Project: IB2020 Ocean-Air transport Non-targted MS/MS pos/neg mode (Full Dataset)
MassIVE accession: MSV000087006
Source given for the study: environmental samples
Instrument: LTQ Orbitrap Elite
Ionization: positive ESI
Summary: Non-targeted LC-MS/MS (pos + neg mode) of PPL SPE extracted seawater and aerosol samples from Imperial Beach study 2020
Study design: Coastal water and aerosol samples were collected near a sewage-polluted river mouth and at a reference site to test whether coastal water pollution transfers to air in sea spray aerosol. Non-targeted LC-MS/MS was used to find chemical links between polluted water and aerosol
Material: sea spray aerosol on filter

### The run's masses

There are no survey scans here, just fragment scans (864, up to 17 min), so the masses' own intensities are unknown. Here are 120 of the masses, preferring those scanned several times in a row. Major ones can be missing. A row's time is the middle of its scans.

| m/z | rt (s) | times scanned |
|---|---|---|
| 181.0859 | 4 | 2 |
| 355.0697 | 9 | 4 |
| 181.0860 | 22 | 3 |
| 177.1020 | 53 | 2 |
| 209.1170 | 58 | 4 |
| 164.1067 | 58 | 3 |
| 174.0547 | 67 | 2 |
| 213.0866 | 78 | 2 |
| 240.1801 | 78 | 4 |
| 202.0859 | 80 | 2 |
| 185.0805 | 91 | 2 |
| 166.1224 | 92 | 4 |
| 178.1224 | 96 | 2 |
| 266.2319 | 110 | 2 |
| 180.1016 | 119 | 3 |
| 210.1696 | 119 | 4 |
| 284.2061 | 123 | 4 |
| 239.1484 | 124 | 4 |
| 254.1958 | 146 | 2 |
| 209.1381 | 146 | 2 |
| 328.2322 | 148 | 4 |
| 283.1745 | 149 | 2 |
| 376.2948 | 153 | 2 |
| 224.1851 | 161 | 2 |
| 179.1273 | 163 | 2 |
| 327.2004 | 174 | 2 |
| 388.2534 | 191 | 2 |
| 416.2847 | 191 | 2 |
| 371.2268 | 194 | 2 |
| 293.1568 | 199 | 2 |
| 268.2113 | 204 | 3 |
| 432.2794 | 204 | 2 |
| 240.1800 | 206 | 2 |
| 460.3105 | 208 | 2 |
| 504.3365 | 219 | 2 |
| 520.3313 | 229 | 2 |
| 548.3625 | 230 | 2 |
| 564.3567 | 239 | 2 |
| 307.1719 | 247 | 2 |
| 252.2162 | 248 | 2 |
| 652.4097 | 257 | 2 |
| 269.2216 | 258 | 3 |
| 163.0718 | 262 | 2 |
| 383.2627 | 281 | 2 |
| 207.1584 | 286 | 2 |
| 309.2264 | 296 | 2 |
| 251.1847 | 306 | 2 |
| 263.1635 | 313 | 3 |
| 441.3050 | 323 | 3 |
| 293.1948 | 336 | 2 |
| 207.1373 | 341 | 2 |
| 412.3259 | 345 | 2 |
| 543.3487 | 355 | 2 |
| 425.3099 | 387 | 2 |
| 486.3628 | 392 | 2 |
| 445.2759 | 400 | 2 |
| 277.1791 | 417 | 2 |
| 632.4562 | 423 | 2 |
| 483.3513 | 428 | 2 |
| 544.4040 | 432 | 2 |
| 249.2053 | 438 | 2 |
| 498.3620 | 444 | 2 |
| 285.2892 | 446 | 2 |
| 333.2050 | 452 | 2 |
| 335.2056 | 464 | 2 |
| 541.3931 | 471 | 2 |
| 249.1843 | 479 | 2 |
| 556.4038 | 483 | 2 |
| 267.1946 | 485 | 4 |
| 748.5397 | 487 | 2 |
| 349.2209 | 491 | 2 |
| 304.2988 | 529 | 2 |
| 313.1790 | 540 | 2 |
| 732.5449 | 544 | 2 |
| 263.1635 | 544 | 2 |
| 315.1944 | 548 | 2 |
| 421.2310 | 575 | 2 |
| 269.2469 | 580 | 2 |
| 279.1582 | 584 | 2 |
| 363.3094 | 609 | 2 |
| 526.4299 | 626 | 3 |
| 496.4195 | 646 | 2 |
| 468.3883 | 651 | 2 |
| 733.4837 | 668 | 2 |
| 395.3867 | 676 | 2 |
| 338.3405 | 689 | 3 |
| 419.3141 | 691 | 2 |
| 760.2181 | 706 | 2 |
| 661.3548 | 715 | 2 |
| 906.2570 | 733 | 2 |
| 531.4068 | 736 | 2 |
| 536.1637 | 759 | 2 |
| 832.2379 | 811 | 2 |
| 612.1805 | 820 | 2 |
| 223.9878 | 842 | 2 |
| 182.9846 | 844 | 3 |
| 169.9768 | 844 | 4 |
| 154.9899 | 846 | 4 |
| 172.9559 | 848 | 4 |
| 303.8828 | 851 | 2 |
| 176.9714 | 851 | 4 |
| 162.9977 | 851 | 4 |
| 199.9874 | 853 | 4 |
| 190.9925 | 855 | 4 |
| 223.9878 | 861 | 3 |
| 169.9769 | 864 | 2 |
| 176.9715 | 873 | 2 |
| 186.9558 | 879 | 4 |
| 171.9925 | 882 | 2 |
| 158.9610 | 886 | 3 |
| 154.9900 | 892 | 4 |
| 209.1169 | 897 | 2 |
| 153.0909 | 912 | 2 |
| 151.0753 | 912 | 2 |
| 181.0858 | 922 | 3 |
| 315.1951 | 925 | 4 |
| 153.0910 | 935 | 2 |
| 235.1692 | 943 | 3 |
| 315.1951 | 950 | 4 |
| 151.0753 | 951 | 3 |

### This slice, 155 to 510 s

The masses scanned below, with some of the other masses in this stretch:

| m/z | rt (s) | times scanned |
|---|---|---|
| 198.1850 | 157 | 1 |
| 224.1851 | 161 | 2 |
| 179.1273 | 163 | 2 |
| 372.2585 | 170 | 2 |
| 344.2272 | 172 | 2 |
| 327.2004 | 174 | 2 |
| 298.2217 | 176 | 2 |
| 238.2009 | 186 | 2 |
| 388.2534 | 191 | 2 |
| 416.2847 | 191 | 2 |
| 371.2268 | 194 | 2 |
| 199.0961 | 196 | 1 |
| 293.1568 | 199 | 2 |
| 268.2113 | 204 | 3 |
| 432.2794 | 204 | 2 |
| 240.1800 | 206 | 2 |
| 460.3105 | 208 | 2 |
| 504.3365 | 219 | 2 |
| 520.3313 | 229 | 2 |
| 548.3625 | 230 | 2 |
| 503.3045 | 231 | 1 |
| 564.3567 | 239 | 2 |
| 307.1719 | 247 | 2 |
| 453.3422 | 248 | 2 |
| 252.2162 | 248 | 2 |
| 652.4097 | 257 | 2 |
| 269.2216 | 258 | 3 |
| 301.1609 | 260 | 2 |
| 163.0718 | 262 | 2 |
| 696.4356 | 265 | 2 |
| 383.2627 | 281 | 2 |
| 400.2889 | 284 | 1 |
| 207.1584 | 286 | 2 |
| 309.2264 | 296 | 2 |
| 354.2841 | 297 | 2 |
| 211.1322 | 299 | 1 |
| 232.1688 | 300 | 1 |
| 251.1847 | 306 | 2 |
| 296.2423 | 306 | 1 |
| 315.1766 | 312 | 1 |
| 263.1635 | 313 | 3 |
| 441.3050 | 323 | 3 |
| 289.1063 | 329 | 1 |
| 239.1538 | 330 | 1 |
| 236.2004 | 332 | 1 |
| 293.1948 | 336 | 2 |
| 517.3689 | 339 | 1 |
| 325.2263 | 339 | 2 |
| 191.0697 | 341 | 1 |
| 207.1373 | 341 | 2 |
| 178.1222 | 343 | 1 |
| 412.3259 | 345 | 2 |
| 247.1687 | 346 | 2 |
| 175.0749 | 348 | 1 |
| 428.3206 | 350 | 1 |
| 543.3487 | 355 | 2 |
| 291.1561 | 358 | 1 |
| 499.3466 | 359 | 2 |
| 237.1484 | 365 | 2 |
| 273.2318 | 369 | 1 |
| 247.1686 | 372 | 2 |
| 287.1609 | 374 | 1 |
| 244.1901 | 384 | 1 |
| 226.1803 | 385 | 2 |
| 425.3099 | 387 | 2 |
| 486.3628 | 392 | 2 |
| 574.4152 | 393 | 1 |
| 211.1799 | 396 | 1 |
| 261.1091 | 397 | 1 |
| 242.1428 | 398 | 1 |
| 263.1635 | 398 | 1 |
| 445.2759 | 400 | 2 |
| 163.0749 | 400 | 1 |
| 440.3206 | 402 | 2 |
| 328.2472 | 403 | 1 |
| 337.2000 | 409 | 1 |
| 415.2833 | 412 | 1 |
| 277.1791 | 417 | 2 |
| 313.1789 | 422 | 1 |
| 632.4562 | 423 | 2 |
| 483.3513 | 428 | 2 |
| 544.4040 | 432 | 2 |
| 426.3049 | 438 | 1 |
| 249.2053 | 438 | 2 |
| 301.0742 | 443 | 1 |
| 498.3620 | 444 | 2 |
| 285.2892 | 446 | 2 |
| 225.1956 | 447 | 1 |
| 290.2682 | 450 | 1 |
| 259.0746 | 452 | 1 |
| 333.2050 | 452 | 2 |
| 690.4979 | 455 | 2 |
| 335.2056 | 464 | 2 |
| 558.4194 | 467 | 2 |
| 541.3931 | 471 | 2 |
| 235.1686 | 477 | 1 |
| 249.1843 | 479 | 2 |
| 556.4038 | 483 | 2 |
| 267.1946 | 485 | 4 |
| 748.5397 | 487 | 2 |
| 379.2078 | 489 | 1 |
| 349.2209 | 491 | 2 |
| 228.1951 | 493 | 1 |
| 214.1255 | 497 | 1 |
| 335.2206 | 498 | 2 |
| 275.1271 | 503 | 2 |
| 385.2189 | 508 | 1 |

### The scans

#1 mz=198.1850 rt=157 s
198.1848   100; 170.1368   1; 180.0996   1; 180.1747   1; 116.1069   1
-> Tentative composition C12H24NO+. This scan alone may not settle the call.

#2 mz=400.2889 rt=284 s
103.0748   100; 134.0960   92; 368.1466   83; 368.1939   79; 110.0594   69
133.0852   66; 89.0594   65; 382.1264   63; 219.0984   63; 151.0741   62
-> Tentative composition C18H42NO8+. This ion alone may not settle the call.

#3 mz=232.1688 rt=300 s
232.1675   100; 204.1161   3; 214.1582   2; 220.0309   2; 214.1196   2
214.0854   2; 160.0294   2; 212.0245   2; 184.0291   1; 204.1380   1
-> Tentative composition C15H22NO+.

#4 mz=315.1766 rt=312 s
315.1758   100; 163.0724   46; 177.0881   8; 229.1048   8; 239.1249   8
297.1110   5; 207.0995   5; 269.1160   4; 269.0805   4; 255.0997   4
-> Tentative composition C14H28NaO6+.
Candidates for C14H28O6 [M+Na]+, with the chance of each: Octyl beta-D-glucopyranoside, CCCCCCCCOC1OC(CO)C(O)C(O)C1O 35%; other 65%
Peaks: m/z 315.1758 precursor; m/z 239.1249 C11H20NaO4+ (loss of C3H8O2); m/z 229.1048 C9H18NaO5+ (loss of C5H10O)

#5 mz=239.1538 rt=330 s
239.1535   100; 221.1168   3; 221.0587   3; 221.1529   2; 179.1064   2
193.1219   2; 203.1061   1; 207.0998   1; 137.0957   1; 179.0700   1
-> Formula: undetermined. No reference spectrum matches.

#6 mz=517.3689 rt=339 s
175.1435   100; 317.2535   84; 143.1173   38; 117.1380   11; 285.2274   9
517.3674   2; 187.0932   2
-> C24H49N6O6+; most likely C24H48N6O6 as [M+H]+. No structure assigned. This scan alone may not settle the call.
Candidates for C24H48N6O6 [M+H]+, with the chance of each: COC(=O)NCCCCCCNC(=O)NCCCCCCNC(=O)NCCCCCCNC(=O)OC (in silico) 17%; other 83%
Peaks: m/z 517.3674 precursor; m/z 317.2535 C15H33N4O3+; m/z 285.2274 C14H29N4O2+; m/z 175.1435 C8H19N2O2+; m/z 143.1173 C7H15N2O+; m/z 117.1380 C6H17N2+

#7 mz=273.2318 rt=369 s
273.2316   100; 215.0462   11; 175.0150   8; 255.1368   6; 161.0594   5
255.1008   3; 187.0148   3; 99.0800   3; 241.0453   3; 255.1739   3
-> Formula: undetermined. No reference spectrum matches.

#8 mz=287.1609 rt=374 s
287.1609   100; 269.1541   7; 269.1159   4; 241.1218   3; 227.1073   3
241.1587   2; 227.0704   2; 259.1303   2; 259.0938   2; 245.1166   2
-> Neutral losses: C2H4 to 259.1303. Formula: undetermined. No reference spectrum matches.

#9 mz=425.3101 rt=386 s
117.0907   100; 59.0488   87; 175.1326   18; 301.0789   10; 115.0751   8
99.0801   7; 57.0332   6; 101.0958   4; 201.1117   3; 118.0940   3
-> [M+H]+ of C21H44O8. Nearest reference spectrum PPG (7), CC(O)COC(C)COC(C)COC(C)COC(C)COC(C)COC(C)CO; the fit is partial, so an isomer is as likely.
Peaks: m/z 175.1326 C9H19O3+; m/z 117.0907 C6H13O2+; m/z 115.0751 C6H11O2+; m/z 99.0801 C6H11O+; m/z 59.0488 C3H7O+; m/z 57.0332 C3H5O+

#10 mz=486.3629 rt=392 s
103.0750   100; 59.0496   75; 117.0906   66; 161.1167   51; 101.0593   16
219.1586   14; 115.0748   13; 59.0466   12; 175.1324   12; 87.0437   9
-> C23H52NO9+; most likely C23H48O9 as [M+NH4]+. No structure assigned.
Peaks: m/z 219.1586 C11H23O4+; m/z 175.1324 C9H19O3+; m/z 161.1167 C8H17O3+; m/z 117.0906 C6H13O2+; m/z 115.0748 C6H11O2+; m/z 103.0750 C5H11O2+; m/z 101.0593 C5H9O2+; m/z 87.0437 C4H7O2+; m/z 59.0496 C3H7O+

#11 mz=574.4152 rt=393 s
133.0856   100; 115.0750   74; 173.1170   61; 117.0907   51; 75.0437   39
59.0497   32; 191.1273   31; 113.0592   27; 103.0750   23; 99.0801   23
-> C27H60NO11+; most likely C27H56O11 as [M+NH4]+. No structure assigned.
Peaks: m/z 191.1273 C9H19O4+; m/z 173.1170 C9H17O3+; m/z 133.0856 C6H13O3+; m/z 117.0907 C6H13O2+; m/z 115.0750 C6H11O2+; m/z 113.0592 C6H9O2+; m/z 103.0750 C5H11O2+; m/z 99.0801 C6H11O+; m/z 75.0437 C3H7O2+; m/z 59.0497 C3H7O+

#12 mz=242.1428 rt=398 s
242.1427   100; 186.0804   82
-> Likely Terbutryn, CCNc1nc(NC(C)(C)C)nc(SC)n1 (C10H19N5S, [M+H]+). This scan alone may not settle the call.
Candidates for C10H19N5S [M+H]+, with the chance of each: Terbutryn, CCNc1nc(NC(C)(C)C)nc(SC)n1 88%; other 12%
Peaks: m/z 242.1427 precursor; m/z 186.0804 C6H12N5S+ (*Nc1nc(NCC)nc(SC)n1)

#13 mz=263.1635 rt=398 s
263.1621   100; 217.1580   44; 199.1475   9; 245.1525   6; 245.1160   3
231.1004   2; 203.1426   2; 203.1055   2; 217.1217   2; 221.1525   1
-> Ion formula C16H23O3+; adduct and structure open.
Peaks: m/z 263.1621 precursor; m/z 245.1525 C16H21O2+ (loss of H2O); m/z 217.1580 C15H21O+ (loss of CH2O2); m/z 217.1217 C14H17O2+ (loss of C2H6O); m/z 203.1426 C14H19O+ (loss of C2H4O2); m/z 203.1055 C13H15O2+ (loss of C3H8O); m/z 199.1475 C15H19+ (loss of CH2O2 + H2O)

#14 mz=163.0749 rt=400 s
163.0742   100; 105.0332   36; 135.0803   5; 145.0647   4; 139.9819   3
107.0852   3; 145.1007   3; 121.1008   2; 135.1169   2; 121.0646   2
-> Ion formula C10H11O2+; adduct and structure open.
Peaks: m/z 163.0742 precursor; m/z 145.0647 C10H9O+ (loss of H2O); m/z 135.0803 C9H11O+ (loss of CO); m/z 121.0646 C8H9O+ (loss of C2H2O); m/z 107.0852 C8H11+ (loss of C2O2); m/z 105.0332 C7H5O+ (loss of C3H6O)

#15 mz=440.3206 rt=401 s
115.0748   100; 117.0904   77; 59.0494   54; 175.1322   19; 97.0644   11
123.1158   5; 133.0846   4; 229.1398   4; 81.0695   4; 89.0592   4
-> C21H46NO8+; most likely C21H42O8 as [M+NH4]+. No structure assigned. Class: Organooxygen compounds.
Candidates for C21H42O8 [M+NH4]+, with the chance of each: CC(O)COC(C)COC(C)COC(C)COC(C)COC(C)COCC1CO1 (in silico) 10%; CC(=O)COC(C)COC(C)COC(C)COC(C)COC(C)COC(C)CO (in silico) 3%; other 87%
Peaks: m/z 175.1322 C9H19O3+; m/z 133.0846 C6H13O3+; m/z 123.1158 C9H15+; m/z 117.0904 C6H13O2+; m/z 115.0748 C6H11O2+; m/z 97.0644 C6H9O+; m/z 59.0494 C3H7O+

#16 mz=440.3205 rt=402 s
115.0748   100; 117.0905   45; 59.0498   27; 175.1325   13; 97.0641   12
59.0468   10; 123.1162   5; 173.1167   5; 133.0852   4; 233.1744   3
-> C21H46NO8+; most likely C21H42O8 as [M+NH4]+. No structure assigned. Class: Organooxygen compounds.
Candidates for C21H42O8 [M+NH4]+, with the chance of each: CC(O)COC(C)COC(C)COC(C)COC(C)COC(C)COCC1CO1 (in silico) 13%; other 87%
Peaks: m/z 175.1325 C9H19O3+; m/z 173.1167 C9H17O3+; m/z 133.0852 C6H13O3+; m/z 123.1162 C9H15+; m/z 117.0905 C6H13O2+; m/z 115.0748 C6H11O2+; m/z 97.0641 C6H9O+; m/z 59.0498 C3H7O+

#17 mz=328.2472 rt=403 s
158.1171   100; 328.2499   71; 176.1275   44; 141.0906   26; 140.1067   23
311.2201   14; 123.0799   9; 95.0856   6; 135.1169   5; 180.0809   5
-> [M+H]+ of C18H33NO4; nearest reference CC(C)CC1NC(=O)CCCCCCCC(C)OC(=O)CC1O, or a close isomer.
Peaks: m/z 328.2499 precursor; m/z 176.1275 C8H18NO3+; m/z 158.1171 C8H16NO2+; m/z 140.1067 C8H14NO+; m/z 135.1169 C10H15+; m/z 123.0799 C8H11O+

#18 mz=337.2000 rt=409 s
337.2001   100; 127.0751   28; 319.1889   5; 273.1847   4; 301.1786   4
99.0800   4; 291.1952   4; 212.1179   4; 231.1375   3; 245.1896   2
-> Tentative composition C19H29O5+.
Peaks: m/z 337.2001 precursor; m/z 319.1889 C19H27O4+ (loss of H2O); m/z 301.1786 C19H25O3+ (loss of 2 H2O); m/z 291.1952 C18H27O3+ (loss of CH2O2); m/z 273.1847 C18H25O2+ (loss of CH2O2 + H2O); m/z 245.1896 C17H25O+ (loss of C2H4O4); m/z 231.1375 C15H19O2+; m/z 127.0751 C7H11O2+; m/z 99.0800 C6H11O+

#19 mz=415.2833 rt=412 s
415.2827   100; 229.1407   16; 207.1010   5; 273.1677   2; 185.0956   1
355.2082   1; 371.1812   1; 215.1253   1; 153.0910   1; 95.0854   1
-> Low-mass fragments fit 153.0910 C9H13O2+, 95.0854 C7H11+. Formula: undetermined. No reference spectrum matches.

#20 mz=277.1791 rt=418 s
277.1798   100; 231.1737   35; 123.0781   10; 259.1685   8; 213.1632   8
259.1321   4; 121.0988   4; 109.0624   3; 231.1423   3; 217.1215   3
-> C17H25O3+; most likely C17H24O3 as [M+H]+. No structure assigned.
Candidates for C17H24O3 [M+H]+, with the chance of each: 13-Keto-8(14)-Podocarpen-18-oic acid, CC1(C(=O)O)CCCC2(C)C3CCC(=O)C=C3CCC12 43%; other 57%
Peaks: m/z 277.1798 precursor; m/z 259.1685 C17H23O2+ (loss of H2O); m/z 231.1737 C16H23O+ (loss of CH2O2); m/z 217.1215 C14H17O2+ (loss of C3H8O); m/z 213.1632 C16H21+ (loss of CH2O2 + H2O)

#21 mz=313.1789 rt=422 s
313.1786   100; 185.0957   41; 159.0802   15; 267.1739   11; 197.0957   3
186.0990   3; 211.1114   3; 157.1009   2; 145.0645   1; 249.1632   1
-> Ion formula C20H25O3+; adduct and structure open. Class: Prenol lipids.
Peaks: m/z 313.1786 precursor; m/z 267.1739 C19H23O+ (loss of CH2O2); m/z 211.1114 C15H15O+; m/z 197.0957 C14H13O+; m/z 185.0957 C13H13O+; m/z 159.0802 C11H11O+

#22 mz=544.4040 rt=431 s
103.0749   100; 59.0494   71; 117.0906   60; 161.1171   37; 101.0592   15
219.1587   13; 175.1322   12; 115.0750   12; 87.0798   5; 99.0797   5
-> C26H58NO10+; most likely C26H54O10 as [M+NH4]+. No structure assigned. Class: Organooxygen compounds.
Peaks: m/z 219.1587 C11H23O4+; m/z 175.1322 C9H19O3+; m/z 161.1171 C8H17O3+; m/z 117.0906 C6H13O2+; m/z 115.0750 C6H11O2+; m/z 103.0749 C5H11O2+; m/z 101.0592 C5H9O2+; m/z 99.0797 C6H11O+; m/z 87.0798 C5H11O+; m/z 59.0494 C3H7O+

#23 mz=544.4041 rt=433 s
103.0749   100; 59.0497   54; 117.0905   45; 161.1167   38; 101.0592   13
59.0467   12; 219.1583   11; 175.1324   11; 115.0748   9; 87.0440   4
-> C26H58NO10+; most likely C26H54O10 as [M+NH4]+. No structure assigned. Class: Organooxygen compounds.
Peaks: m/z 219.1583 C11H23O4+; m/z 175.1324 C9H19O3+; m/z 161.1167 C8H17O3+; m/z 117.0905 C6H13O2+; m/z 115.0748 C6H11O2+; m/z 103.0749 C5H11O2+; m/z 101.0592 C5H9O2+; m/z 87.0440 C4H7O2+; m/z 59.0497 C3H7O+

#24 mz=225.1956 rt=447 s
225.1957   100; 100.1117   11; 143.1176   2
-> Best structure, with high confidence: Dicyclohexylurea, O=C(NC1CCCCC1)NC1CCCCC1 (C13H24N2O, [M+H]+). Class: Organic carbonic acids and derivatives.
Candidates for C13H24N2O [M+H]+, with the chance of each: Dicyclohexylurea, O=C(NC1CCCCC1)NC1CCCCC1 94%; other 6%
Peaks: m/z 225.1957 precursor; m/z 143.1176 C7H15N2O+ (*NC(=O)NC1CCCCC1); m/z 100.1117 C6H14N+ (*NC1CCCCC1)

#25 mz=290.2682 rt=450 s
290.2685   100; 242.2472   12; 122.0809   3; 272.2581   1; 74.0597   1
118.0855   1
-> C16H36NO3+; most likely C16H35NO3 as [M+H]+. No structure assigned.
Peaks: m/z 290.2685 precursor; m/z 272.2581 C16H34NO2+ (loss of H2O); m/z 242.2472 C15H32NO+ (loss of CH4O2); m/z 122.0809 C4H12NO3+; m/z 118.0855 C5H12NO2+; m/z 74.0597 C3H8NO+

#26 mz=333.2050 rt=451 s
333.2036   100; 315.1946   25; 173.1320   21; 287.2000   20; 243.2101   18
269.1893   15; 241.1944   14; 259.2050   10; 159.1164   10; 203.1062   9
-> Ion formula C20H29O4+; adduct and structure open.
Peaks: m/z 333.2036 precursor; m/z 315.1946 C20H27O3+ (loss of H2O); m/z 287.2000 C19H27O2+ (loss of CH2O2); m/z 269.1893 C19H25O+ (loss of CH2O2 + H2O); m/z 259.2050 C18H27O+ (loss of C2H2O3); m/z 243.2101 C18H27+ (loss of C2H2O4); m/z 241.1944 C18H25+ (loss of C2H4O4); m/z 203.1062 C13H15O2+; m/z 173.1320 C13H17+; m/z 159.1164 C12H15+

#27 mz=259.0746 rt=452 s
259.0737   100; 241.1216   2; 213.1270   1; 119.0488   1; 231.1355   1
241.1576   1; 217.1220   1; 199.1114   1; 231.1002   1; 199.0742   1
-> Formula: undetermined. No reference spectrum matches.

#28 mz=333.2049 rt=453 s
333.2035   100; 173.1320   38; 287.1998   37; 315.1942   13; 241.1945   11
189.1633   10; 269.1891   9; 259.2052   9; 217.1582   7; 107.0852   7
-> Ion formula C20H29O4+; adduct and structure open.
Peaks: m/z 333.2035 precursor; m/z 315.1942 C20H27O3+ (loss of H2O); m/z 287.1998 C19H27O2+ (loss of CH2O2); m/z 269.1891 C19H25O+ (loss of CH2O2 + H2O); m/z 259.2052 C18H27O+ (loss of C2H2O3); m/z 241.1945 C18H25+ (loss of C2H4O4); m/z 217.1582 C15H21O+; m/z 189.1633 C14H21+; m/z 173.1320 C13H17+; m/z 107.0852 C8H11+

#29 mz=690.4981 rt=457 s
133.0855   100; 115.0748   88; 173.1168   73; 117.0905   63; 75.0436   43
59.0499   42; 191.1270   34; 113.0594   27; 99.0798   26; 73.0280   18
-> C33H72NO13+; most likely C33H68O13 as [M+NH4]+. No structure assigned.
Peaks: m/z 191.1270 C9H19O4+; m/z 173.1168 C9H17O3+; m/z 133.0855 C6H13O3+; m/z 117.0905 C6H13O2+; m/z 115.0748 C6H11O2+; m/z 113.0594 C6H9O2+; m/z 99.0798 C6H11O+; m/z 75.0436 C3H7O2+; m/z 73.0280 C3H5O2+; m/z 59.0499 C3H7O+

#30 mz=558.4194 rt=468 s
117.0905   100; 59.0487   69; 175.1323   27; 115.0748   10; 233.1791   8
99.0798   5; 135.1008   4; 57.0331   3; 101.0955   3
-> Best structure, with high confidence: PPG (9), CC(O)COC(C)COC(C)COC(C)COC(C)COC(C)COC(C)COC(C)COC(C)CO (C27H56O10, [M+NH4]+). Class: Organooxygen compounds.
Candidates for C27H56O10 [M+NH4]+, with the chance of each: PPG (9), CC(O)COC(C)COC(C)COC(C)COC(C)COC(C)COC(C)COC(C)COC(C)CO 95%; other 5%
Peaks: m/z 175.1323 C9H19O3+; m/z 117.0905 C6H13O2+; m/z 115.0748 C6H11O2+; m/z 99.0798 C6H11O+; m/z 59.0487 C3H7O+

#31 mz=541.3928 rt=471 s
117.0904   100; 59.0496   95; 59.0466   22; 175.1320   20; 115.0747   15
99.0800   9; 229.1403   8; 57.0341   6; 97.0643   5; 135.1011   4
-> Comes out with scan 30, and the two masses fit one molecule, C27H56O10, as [M+NH4]+ there and [M+H]+ here. Likely PPG (9), CC(O)COC(C)COC(C)COC(C)COC(C)COC(C)COC(C)COC(C)COC(C)CO (C27H56O10, [M+H]+).
Candidates for C27H56O10 [M+H]+, with the chance of each: PPG (9), CC(O)COC(C)COC(C)COC(C)COC(C)COC(C)COC(C)COC(C)COC(C)CO 77%; other 23%
Peaks: m/z 175.1320 C9H19O3+; m/z 135.1011 C6H15O3+; m/z 117.0904 C6H13O2+; m/z 115.0747 C6H11O2+; m/z 99.0800 C6H11O+; m/z 97.0643 C6H9O+; m/z 59.0496 C3H7O+; m/z 57.0341 C3H5O+

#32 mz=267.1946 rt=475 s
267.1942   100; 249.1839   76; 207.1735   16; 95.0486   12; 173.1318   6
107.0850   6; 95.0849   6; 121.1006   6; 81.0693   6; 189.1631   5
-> C16H27O3+; most likely C16H26O3 as [M+H]+. No structure assigned.
Candidates for C16H26O3 [M+H]+, with the chance of each: 9-(5-propylfuran-2-yl)nonanoic acid, CCCc1ccc(CCCCCCCCC(=O)O)o1 8%; 3,4-Dimethyl-5-propyl-2-furanheptanoic acid, CCCc1oc(CCCCCCC(=O)O)c(C)c1C 5%; other 87%
Peaks: m/z 267.1942 precursor; m/z 249.1839 C16H25O2+ (loss of H2O); m/z 207.1735 C14H23O+ (loss of C2H4O2); m/z 189.1631 C14H21+ (loss of C2H6O3); m/z 173.1318 C13H17+; m/z 121.1006 C9H13+; m/z 107.0850 C8H11+; m/z 95.0849 C7H11+; m/z 95.0486 C6H7O+; m/z 81.0693 C6H9+

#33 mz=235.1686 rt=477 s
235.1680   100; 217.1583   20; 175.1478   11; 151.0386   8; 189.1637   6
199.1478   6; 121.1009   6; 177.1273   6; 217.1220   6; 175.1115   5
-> C15H23O2+; most likely C15H22O2 as [M+H]+. No structure assigned.
Peaks: m/z 235.1680 precursor; m/z 217.1583 C15H21O+ (loss of H2O); m/z 199.1478 C15H19+ (loss of 2 H2O); m/z 189.1637 C14H21+ (loss of CH2O2); m/z 177.1273 C12H17O+ (loss of C3H6O); m/z 175.1478 C13H19+ (loss of C2H4O2); m/z 175.1115 C12H15O+ (loss of C3H8O); m/z 121.1009 C9H13+

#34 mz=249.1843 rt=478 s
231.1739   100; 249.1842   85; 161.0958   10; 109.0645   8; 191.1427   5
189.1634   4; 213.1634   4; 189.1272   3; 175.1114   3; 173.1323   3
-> Ion formula C16H25O2+; adduct and structure open.
Peaks: m/z 249.1842 precursor; m/z 231.1739 C16H23O+ (loss of H2O); m/z 191.1427 C13H19O+ (loss of C3H6O); m/z 189.1634 C14H21+ (loss of C2H4O2); m/z 161.0958 C11H13O+ (loss of C5H12O); m/z 109.0645 C7H9O+

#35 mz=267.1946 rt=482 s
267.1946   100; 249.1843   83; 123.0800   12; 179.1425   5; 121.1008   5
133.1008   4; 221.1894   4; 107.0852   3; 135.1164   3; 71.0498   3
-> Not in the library, but it fragments like FA 18:2;O offset by -30.0470 = -C2H6. Formula C16H26O3, [M+H]+. The formula is firmer than the structure.
Peaks: m/z 267.1946 precursor; m/z 249.1843 C16H25O2+ (loss of H2O); m/z 221.1894 C15H25O+ (loss of CH2O2); m/z 179.1425 C12H19O+ (loss of C4H8O2); m/z 135.1164 C10H15+; m/z 133.1008 C10H13+; m/z 123.0800 C8H11O+; m/z 121.1008 C9H13+; m/z 107.0852 C8H11+

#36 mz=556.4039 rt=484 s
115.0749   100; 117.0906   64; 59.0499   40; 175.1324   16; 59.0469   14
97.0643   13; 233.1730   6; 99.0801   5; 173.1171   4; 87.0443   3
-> C27H58NO10+; most likely C27H54O10 as [M+NH4]+. No structure assigned.
Peaks: m/z 233.1730 C12H25O4+; m/z 175.1324 C9H19O3+; m/z 173.1171 C9H17O3+; m/z 117.0906 C6H13O2+; m/z 115.0749 C6H11O2+; m/z 99.0801 C6H11O+; m/z 97.0643 C6H9O+; m/z 59.0499 C3H7O+

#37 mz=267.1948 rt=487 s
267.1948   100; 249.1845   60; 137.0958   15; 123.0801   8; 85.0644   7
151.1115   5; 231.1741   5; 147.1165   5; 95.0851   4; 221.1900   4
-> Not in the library, but it fragments like FA 18:2;O offset by -30.0470 = -C2H6. Formula C16H26O3, [M+H]+. The link is tentative.
Peaks: m/z 267.1948 precursor; m/z 249.1845 C16H25O2+ (loss of H2O); m/z 231.1741 C16H23O+ (loss of 2 H2O); m/z 221.1900 C15H25O+ (loss of CH2O2); m/z 151.1115 C10H15O+; m/z 147.1165 C11H15+; m/z 137.0958 C9H13O+; m/z 123.0801 C8H11O+; m/z 95.0851 C7H11+

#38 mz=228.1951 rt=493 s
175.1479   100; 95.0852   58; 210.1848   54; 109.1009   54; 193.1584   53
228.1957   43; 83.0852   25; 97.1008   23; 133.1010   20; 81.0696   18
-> Ion formula C13H26NO2+; adduct and structure open.
Peaks: m/z 228.1957 precursor; m/z 210.1848 C13H24NO+ (loss of H2O); m/z 193.1584 C13H21O+ (loss of H2O + NH3); m/z 175.1479 C13H19+ (loss of 2 H2O + NH3); m/z 133.1010 C10H13+; m/z 109.1009 C8H13+; m/z 97.1008 C7H13+; m/z 95.0852 C7H11+; m/z 83.0852 C6H11+; m/z 81.0696 C6H9+

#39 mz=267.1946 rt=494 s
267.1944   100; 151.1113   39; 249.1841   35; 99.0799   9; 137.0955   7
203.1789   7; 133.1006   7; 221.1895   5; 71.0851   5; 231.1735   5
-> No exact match. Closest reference: FA 18:2;O ([M+H]+ 297.2424), shifted by -30.0470 (-C2H6). Ion C16H27O3+, neutral C16H26O3. Treat the relationship as a lead only.
Peaks: m/z 267.1944 precursor; m/z 249.1841 C16H25O2+ (loss of H2O); m/z 231.1735 C16H23O+ (loss of 2 H2O); m/z 221.1895 C15H25O+ (loss of CH2O2); m/z 203.1789 C15H23+ (loss of CH2O2 + H2O); m/z 151.1113 C10H15O+; m/z 137.0955 C9H13O+; m/z 133.1006 C10H13+; m/z 99.0799 C6H11O+

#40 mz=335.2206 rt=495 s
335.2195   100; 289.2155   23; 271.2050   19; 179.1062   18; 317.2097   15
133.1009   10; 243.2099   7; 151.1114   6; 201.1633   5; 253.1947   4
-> Ion formula C20H31O4+; adduct and structure open.
Peaks: m/z 335.2195 precursor; m/z 317.2097 C20H29O3+ (loss of H2O); m/z 289.2155 C19H29O2+ (loss of CH2O2); m/z 271.2050 C19H27O+ (loss of CH2O2 + H2O); m/z 253.1947 C19H25+; m/z 243.2099 C18H27+ (loss of C2H4O4); m/z 201.1633 C15H21+; m/z 179.1062 C11H15O2+; m/z 151.1114 C10H15O+; m/z 133.1009 C10H13+

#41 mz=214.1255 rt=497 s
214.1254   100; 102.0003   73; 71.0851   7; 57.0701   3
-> Best structure, with high confidence: Octhilinone, CCCCCCCCn1sccc1=O (C11H19NOS, [M+H]+).
Candidates for C11H19NOS [M+H]+, with the chance of each: Octhilinone, CCCCCCCCn1sccc1=O 97%; other 3%
Peaks: m/z 214.1254 precursor; m/z 102.0003 C3H4NOS+; m/z 71.0851 C5H11+ (*CCCCC)

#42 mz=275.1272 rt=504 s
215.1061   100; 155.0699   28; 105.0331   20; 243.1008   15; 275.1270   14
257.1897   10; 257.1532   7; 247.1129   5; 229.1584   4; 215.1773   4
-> Ion formula C16H19O4+; adduct and structure open.
Peaks: m/z 275.1270 precursor; m/z 243.1008 C15H15O3+ (loss of CH4O); m/z 215.1061 C14H15O2+ (loss of C2H4O2); m/z 155.0699 C8H11O3+; m/z 105.0331 C7H5O+

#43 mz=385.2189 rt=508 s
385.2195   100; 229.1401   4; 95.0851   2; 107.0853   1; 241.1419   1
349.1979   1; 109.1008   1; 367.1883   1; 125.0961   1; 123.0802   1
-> Neutral losses: 2 H2O to 349.1979. Low-mass fragments fit 125.0961 C8H13O+, 123.0802 C8H11O+, 109.1008 C8H13+, 107.0853 C8H11+, 95.0851 C7H11+. Formula: undetermined. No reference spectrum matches.

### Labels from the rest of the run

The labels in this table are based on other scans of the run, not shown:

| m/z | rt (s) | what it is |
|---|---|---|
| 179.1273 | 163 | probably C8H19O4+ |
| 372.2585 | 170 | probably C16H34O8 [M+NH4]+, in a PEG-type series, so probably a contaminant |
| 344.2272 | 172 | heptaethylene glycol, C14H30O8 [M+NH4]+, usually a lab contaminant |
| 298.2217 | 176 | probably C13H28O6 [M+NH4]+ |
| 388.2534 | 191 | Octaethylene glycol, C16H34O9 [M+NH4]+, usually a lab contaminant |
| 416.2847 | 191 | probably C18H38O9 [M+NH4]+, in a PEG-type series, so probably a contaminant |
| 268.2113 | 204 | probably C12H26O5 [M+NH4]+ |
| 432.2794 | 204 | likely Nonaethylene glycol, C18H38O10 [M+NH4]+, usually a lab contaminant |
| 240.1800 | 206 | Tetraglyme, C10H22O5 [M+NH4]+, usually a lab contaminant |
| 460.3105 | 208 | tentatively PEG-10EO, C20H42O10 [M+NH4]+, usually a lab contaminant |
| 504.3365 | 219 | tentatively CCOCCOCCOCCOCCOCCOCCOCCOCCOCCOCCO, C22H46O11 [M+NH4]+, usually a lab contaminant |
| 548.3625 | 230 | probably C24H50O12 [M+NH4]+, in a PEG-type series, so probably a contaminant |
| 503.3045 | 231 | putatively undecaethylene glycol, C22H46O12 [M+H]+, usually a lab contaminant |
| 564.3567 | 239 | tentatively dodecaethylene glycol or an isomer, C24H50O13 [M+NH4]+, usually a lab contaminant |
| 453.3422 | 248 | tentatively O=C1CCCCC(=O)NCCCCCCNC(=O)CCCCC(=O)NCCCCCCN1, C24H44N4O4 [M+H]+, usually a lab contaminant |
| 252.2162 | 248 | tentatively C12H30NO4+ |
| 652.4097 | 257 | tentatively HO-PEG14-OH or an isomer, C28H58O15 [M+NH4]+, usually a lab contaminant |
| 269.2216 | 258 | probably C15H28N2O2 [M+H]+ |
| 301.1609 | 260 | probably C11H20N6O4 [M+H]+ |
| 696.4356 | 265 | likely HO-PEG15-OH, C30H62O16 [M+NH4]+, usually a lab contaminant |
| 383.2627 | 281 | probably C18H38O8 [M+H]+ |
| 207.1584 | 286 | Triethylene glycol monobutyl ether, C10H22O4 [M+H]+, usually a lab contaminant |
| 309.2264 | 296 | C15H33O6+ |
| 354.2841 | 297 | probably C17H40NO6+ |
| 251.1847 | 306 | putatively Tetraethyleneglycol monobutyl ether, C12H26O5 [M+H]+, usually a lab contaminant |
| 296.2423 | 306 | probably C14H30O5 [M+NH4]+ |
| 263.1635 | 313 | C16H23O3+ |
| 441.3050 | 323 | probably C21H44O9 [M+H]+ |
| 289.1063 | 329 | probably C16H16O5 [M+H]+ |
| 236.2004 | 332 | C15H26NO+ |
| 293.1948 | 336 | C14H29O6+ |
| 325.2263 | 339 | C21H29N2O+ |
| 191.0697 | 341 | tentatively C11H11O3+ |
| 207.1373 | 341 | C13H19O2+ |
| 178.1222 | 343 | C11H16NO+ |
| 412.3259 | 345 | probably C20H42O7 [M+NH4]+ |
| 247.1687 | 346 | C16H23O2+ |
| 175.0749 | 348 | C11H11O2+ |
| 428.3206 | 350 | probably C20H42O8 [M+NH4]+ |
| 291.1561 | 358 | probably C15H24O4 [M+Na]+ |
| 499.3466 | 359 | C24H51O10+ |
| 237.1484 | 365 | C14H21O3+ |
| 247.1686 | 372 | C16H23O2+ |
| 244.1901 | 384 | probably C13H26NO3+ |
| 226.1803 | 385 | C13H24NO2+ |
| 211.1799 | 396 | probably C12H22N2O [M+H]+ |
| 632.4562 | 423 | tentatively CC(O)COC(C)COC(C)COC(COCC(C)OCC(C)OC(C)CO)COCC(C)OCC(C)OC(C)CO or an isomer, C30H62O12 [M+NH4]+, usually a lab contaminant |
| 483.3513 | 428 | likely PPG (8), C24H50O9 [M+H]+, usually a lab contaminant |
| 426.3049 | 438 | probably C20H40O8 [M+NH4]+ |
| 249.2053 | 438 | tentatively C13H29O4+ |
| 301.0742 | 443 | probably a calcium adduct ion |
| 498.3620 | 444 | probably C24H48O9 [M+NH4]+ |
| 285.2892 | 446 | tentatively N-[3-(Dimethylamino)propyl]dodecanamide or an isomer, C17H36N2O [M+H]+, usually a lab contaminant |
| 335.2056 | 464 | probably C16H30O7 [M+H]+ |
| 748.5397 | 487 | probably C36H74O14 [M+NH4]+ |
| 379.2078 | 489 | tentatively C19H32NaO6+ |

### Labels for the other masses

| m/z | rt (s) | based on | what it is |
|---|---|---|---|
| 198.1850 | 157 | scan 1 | tentatively C12H24NO+ |
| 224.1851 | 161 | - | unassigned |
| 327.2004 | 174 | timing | probably [M+H]+ of the molecule that gives 344.2272 (heptaethylene glycol), usually a lab contaminant |
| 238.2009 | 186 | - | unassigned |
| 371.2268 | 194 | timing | probably [M+H]+ of the molecule that gives 388.2534 (Octaethylene glycol), usually a lab contaminant |
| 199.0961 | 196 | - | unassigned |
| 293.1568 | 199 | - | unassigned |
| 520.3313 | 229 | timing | probably [M+NH4]+ of the molecule that gives 503.3045 (putatively undecaethylene glycol), usually a lab contaminant |
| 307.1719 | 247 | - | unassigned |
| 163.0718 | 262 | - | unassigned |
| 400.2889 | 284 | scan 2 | tentatively C18H42NO8+ |
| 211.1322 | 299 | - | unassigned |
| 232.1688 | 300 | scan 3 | tentatively C15H22NO+ |
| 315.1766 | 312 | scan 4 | tentatively C14H28NaO6+ |
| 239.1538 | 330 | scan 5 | unassigned |
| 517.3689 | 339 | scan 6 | probably C24H48N6O6 [M+H]+ |
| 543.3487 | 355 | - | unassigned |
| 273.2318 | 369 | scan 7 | unassigned |
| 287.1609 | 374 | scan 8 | unassigned |
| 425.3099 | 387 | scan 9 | tentatively PPG (7) or an isomer, C21H44O8 [M+H]+, usually a lab contaminant |
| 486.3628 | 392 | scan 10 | probably C23H48O9 [M+NH4]+ |
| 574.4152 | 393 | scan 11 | probably C27H56O11 [M+NH4]+ |
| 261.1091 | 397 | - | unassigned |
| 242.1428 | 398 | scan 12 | likely Terbutryn, C10H19N5S [M+H]+ |
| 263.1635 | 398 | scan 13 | C16H23O3+ |
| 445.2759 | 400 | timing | probably [M+Na]+ of the molecule that gives 440.3206 (C21H42O8) |
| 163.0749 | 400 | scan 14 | C10H11O2+ |
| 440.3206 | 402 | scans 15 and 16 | probably C21H42O8 [M+NH4]+ |
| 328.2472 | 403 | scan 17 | tentatively CC(C)CC1NC(=O)CCCCCCCC(C)OC(=O)CC1O or an isomer, C18H33NO4 [M+H]+ |
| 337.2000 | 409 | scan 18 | tentatively C19H29O5+ |
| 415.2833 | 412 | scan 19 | unassigned |
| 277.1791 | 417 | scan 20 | probably C17H24O3 [M+H]+ |
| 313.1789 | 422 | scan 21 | C20H25O3+ |
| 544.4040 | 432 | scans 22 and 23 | probably C26H54O10 [M+NH4]+ |
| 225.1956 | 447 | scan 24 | Dicyclohexylurea, C13H24N2O [M+H]+, usually a lab contaminant |
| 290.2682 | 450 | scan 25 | probably C16H35NO3 [M+H]+ |
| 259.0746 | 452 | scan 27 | unassigned |
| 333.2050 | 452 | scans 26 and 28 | C20H29O4+ |
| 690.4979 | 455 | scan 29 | probably C33H68O13 [M+NH4]+ |
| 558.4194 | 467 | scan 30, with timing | probably [M+NH4]+ of the molecule that gives 541.3931 (likely PPG (9)), usually a lab contaminant |
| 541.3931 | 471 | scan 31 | likely PPG (9), C27H56O10 [M+H]+, usually a lab contaminant |
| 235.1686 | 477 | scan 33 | probably C15H22O2 [M+H]+ |
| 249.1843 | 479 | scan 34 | C16H25O2+ |
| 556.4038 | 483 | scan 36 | probably C27H54O10 [M+NH4]+ |
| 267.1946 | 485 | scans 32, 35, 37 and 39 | probably C16H26O3 [M+H]+ |
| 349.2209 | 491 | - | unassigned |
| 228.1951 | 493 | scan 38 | C13H26NO2+ |
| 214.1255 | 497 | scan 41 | Octhilinone, C11H19NOS [M+H]+, usually a lab contaminant |
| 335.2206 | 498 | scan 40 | C20H31O4+ |
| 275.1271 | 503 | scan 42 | C16H19O4+ |
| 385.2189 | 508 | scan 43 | unassigned |

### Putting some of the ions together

- At 172 s, 2 masses probably come from one molecule, heptaethylene glycol (C14H30O8), usually a lab contaminant: 344.2272 [M+NH4]+ and 327.2004 [M+H]+.
- At 191 s, 2 masses probably come from one molecule, Octaethylene glycol (C16H34O9), usually a lab contaminant: 388.2534 [M+NH4]+ and 371.2268 [M+H]+.
- At 231 s, 2 masses probably come from one molecule, putatively undecaethylene glycol (C22H46O12), usually a lab contaminant: 503.3045 [M+H]+ and 520.3313 [M+NH4]+.
- At 402 s, 2 masses probably come from one molecule, C21H42O8: 440.3206 [M+NH4]+ and 445.2759 [M+Na]+.
- At 471 s, 2 masses probably come from one molecule, likely PPG (9) (C27H56O10), usually a lab contaminant: 541.3931 [M+H]+ and 558.4194 [M+NH4]+.